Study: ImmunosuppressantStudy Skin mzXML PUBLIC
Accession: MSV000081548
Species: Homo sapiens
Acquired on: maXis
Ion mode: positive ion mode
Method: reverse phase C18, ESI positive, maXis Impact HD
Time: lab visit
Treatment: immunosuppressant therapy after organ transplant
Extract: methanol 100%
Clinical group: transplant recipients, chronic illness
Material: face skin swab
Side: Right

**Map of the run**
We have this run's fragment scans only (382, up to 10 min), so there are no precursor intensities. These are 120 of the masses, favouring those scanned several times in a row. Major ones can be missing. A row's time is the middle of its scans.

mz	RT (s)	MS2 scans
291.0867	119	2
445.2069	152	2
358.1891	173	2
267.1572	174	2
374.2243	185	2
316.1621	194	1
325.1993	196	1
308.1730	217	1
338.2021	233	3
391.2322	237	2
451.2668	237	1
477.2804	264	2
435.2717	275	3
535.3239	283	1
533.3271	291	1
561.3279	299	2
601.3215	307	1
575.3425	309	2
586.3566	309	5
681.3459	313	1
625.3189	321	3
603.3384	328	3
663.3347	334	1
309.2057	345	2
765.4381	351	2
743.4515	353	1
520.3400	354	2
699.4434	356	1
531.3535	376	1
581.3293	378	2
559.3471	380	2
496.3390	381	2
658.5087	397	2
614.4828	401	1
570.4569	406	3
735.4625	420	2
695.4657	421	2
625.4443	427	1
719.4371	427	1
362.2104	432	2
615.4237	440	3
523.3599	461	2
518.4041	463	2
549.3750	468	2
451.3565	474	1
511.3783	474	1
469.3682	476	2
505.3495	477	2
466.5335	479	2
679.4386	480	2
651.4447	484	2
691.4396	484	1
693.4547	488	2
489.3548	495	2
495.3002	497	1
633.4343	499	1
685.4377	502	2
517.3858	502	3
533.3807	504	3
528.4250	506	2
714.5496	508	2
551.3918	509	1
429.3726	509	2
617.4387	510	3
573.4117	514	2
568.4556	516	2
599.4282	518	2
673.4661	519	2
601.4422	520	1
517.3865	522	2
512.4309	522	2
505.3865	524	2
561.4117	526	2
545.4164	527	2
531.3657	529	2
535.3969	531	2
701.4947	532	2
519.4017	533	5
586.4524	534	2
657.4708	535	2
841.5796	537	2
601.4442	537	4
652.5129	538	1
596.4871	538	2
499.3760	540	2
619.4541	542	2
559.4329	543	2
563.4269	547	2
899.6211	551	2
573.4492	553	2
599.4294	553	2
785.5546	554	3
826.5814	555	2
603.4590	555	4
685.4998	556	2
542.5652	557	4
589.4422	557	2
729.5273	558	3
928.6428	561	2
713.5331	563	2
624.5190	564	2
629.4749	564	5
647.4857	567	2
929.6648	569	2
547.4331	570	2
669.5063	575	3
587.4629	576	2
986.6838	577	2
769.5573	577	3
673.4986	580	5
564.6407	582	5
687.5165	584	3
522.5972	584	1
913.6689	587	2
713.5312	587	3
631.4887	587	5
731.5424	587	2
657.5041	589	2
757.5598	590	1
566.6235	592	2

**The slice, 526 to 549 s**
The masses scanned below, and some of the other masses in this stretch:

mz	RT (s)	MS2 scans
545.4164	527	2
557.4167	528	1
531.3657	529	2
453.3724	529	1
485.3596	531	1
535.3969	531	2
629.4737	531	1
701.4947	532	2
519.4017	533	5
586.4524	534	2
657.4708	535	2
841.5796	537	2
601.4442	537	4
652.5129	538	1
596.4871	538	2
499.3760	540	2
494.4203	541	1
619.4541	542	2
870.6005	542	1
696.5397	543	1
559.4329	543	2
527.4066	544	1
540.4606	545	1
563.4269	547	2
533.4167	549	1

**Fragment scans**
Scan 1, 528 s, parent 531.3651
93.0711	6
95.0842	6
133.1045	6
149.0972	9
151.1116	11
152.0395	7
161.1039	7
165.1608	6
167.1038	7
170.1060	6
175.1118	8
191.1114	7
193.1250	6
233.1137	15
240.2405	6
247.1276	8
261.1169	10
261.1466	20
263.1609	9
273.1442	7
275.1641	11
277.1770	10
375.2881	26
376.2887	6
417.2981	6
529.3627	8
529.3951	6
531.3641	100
Ion formula probably C30H52NaO6+.
Fragment ions: 531.3641 C30H52NaO6+ precursor; 277.1770 C15H26NaO3+; 275.1641 C17H23O3+; 263.1609 C14H24NaO3+; 261.1466 C14H22NaO3+; 233.1137 C12H18NaO3+; 175.1118 C12H15O+; 167.1038 C8H16NaO2+; 151.1116 C10H15O+; 149.0972 C10H13O+

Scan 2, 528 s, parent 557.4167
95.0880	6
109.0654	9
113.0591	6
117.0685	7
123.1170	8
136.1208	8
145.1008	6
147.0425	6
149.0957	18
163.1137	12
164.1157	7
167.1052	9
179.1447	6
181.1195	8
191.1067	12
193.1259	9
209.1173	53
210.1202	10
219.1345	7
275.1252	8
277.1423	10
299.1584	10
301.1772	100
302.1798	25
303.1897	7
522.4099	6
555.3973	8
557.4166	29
Ion formula probably C35H57O5+. A better scan would help confirm this.

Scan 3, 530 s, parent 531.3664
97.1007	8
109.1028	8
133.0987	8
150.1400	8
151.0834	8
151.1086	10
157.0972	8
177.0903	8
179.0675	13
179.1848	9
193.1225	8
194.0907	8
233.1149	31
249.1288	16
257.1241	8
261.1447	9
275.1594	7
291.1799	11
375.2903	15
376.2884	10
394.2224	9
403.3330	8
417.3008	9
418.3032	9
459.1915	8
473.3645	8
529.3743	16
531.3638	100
Ion formula probably C30H52NaO6+.
Fragment ions: 531.3638 C30H52NaO6+ precursor; 473.3645 C30H49O4+; 417.3008 C26H41O4+; 375.2903 C24H39O3+; 291.1799 C14H27O6+; 261.1447 C14H22NaO3+; 249.1288 C18H17O+; 233.1149 C12H18NaO3+; 193.1225 C12H17O2+; 179.0675 C8H12NaO3+; 177.0903 C11H13O2+; 151.1086 C8H16NaO+; 97.1007 C7H13+

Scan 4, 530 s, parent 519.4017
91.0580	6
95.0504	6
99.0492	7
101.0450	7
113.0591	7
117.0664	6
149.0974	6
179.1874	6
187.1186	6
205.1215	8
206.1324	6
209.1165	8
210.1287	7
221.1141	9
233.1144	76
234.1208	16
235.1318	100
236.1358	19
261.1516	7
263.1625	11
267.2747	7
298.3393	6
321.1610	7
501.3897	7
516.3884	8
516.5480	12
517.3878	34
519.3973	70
Candidate ion formulas, none certain: C27H55N2O7+, score 0.20. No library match.

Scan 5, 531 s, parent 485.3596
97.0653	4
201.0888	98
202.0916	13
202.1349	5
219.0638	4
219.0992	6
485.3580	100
Ion formula probably C29H50NaO4+. Likely class: Prenol lipids.
Fragment ions: 485.3580 C29H50NaO4+ precursor; 219.0992 C11H16NaO3+; 219.0638 C10H12NaO4+; 201.0888 C11H14NaO2+; 97.0653 C6H9O+

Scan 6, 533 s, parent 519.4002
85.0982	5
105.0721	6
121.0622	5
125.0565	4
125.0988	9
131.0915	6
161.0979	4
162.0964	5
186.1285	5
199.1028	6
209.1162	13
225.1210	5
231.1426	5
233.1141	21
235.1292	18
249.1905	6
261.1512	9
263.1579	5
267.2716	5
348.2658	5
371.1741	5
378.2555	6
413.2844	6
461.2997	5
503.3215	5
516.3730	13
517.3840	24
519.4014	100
Ion formula probably C30H56NaO5+. A better scan would help confirm this.

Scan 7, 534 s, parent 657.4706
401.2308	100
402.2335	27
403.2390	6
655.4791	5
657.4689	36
Likely formula C38H66O7 ([M+Na]+, ion C38H66NaO7+). A better scan would help confirm this.
Fragment ions: 657.4689 C38H66NaO7+ precursor; 401.2308 C22H34NaO5+

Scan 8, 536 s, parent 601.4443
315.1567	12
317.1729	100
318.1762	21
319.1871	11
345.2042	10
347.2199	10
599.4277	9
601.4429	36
Ion formula probably C37H61O6+. A better scan would help confirm this.
Fragment ions: 601.4429 C37H61O6+ precursor; 347.2199 C21H31O4+; 345.2042 C21H29O4+; 317.1729 C19H25O4+

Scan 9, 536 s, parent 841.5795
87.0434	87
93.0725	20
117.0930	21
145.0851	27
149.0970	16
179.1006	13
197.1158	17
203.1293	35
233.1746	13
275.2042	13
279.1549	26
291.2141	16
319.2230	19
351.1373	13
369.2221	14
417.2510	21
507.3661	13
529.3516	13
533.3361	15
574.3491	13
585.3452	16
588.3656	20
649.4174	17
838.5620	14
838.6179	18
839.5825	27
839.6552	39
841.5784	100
Small ions: 149.0970 C10H13O+, 87.0434 C4H7O2+. No confident formula. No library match.

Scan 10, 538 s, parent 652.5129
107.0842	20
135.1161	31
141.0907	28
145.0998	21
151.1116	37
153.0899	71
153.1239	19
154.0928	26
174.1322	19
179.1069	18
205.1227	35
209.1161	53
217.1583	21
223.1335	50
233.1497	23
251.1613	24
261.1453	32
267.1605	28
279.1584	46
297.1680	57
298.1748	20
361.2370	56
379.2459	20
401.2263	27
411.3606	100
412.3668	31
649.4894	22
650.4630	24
Comes out with scan 7, and together they fit one molecule, C38H66O7, as [M+Na]+ there and [M+NH4]+ here. That would make the ion C38H70NO7+.

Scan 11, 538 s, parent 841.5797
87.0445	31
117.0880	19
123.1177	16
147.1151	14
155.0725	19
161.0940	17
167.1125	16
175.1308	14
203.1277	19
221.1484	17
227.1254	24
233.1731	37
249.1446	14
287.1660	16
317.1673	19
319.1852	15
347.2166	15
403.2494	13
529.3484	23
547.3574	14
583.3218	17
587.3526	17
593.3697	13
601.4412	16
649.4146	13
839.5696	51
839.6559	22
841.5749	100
Small ions: 123.1177 C9H15+, 87.0445 C4H7O2+. No confident formula. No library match.

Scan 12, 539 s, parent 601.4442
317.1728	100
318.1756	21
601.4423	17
Ion formula probably C37H61O6+. A better scan would help confirm this.

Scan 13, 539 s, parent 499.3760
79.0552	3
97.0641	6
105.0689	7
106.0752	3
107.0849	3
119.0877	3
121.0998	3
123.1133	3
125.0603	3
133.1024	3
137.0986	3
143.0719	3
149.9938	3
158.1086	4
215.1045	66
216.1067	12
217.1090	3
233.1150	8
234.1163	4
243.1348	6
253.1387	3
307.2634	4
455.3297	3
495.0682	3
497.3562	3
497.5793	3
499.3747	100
Ion formula probably C30H52NaO4+.
Ranked candidates for C30H52O4 [M+Na]+: 0.26 Protopanaxatriol, CC(C)=CCCC(C)(O)C1CCC2(C)C1C(O)CC1C3(C)CCC(O)C(C)(C)C3C(O)CC12C; 0.06 Panaxatriol, CC1(C)CCCC(C)(C2CCC3(C)C2C(O)CC2C4(C)CCC(O)C(C)(C)C4C(O)CC23C)O1; 0.68 none of these
Fragment ions: 499.3747 C30H52NaO4+ precursor; 307.2634 C20H35O2+; 243.1348 C14H20NaO2+; 233.1150 C12H18NaO3+; 215.1045 C12H16NaO2+; 125.0603 C7H9O2+; 107.0849 C8H11+; 105.0689 C8H9+; 97.0641 C6H9O+; 79.0552 C6H7+

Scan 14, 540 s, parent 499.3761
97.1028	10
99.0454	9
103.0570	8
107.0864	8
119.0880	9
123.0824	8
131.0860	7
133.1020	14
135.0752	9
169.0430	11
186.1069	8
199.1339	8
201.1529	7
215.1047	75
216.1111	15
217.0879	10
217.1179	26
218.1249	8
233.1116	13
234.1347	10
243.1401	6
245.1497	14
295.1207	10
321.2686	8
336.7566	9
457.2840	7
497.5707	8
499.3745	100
Ion formula probably C30H52NaO4+.

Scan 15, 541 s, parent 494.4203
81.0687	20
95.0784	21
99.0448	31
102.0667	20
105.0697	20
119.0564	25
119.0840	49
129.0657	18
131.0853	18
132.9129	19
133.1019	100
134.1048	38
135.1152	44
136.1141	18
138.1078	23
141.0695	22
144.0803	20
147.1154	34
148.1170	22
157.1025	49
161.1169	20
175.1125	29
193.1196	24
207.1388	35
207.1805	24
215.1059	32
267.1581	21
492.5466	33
Ion formula probably C30H56NO4+. A better scan would help confirm this.

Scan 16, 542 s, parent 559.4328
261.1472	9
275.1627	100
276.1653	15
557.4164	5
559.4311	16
Ion formula probably C33H60NaO5+.

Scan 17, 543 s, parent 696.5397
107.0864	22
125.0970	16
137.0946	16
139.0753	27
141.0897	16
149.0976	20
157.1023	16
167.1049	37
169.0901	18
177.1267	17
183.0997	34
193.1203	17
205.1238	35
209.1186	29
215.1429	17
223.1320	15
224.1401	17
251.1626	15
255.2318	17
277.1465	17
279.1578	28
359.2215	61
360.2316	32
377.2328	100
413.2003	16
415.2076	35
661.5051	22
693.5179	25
Losses from the precursor: H2O + NH3 to 661.5051. Small ions: 125.0970 C8H13O+, 107.0864 C8H11+. No confident formula. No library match.

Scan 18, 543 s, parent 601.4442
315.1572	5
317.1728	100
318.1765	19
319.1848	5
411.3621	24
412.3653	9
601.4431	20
Ion formula probably C37H61O6+. A better scan would help confirm this.
Fragment ions: 601.4431 C37H61O6+ precursor; 411.3621 C29H47O+; 317.1728 C19H25O4+; 315.1572 C19H23O4+

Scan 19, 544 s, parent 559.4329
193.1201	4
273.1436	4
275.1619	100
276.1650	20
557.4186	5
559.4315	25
Ion formula probably C33H60NaO5+. A better scan would help confirm this.
Fragment ions: 559.4315 C33H60NaO5+ precursor; 275.1619 C15H24NaO3+; 193.1201 C10H18NaO2+

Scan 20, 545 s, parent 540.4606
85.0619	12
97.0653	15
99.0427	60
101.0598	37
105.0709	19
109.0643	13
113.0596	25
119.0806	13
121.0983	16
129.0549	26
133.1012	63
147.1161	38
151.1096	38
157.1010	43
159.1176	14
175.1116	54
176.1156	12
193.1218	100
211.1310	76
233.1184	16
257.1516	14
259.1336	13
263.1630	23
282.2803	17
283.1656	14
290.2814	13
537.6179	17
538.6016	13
Ion formula probably C32H62NO5+.
Fragment ions: 282.2803 C18H36NO+; 263.1630 C16H23O3+; 233.1184 C14H17O3+; 193.1218 C12H17O2+; 175.1116 C12H15O+; 159.1176 C12H15+; 157.1010 C12H13+; 147.1161 C11H15+; 133.1012 C10H13+; 129.0549 C6H9O3+; 113.0596 C6H9O2+; 109.0643 C7H9O+; 105.0709 C8H9+; 101.0598 C5H9O2+; 97.0653 C6H9O+

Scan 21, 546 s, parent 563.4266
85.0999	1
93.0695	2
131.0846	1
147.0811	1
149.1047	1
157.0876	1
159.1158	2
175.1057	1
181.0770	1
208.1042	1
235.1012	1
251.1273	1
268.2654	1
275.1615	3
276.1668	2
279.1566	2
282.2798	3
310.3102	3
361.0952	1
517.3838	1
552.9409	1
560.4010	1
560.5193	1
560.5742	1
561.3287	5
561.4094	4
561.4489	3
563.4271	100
Losses from the precursor: C2H6O to 517.3838. Small ions: 93.0695 C7H9+. No confident formula. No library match.

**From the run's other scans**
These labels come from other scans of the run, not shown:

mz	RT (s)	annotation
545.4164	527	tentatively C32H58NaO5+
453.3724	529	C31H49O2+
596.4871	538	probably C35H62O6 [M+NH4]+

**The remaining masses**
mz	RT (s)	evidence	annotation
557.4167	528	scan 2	tentatively C35H57O5+
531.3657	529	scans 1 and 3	tentatively C30H52NaO6+
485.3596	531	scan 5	tentatively C29H50NaO4+
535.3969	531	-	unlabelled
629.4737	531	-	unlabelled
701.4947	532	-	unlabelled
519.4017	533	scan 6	tentatively C30H56NaO5+
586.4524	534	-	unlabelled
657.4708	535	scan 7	probably C38H66O7 [M+Na]+
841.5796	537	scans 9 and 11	unlabelled
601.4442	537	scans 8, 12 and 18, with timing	tentatively C37H61O6+, though it may just be [M+Na]+ of the molecule that gives 596.4871 (C35H62O6)
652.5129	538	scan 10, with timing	probably [M+NH4]+ of the molecule that gives 657.4708 (C38H66O7)
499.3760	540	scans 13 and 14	tentatively C30H52NaO4+
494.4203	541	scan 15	tentatively C30H56NO4+
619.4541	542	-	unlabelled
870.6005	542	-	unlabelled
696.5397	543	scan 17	unlabelled
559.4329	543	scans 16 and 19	tentatively C33H60NaO5+
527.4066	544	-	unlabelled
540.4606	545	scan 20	tentatively C32H62NO5+
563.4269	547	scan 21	unlabelled
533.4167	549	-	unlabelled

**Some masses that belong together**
- At 535 s, 2 masses probably come from one molecule, C38H66O7: 657.4708 [M+Na]+ and 652.5129 [M+NH4]+.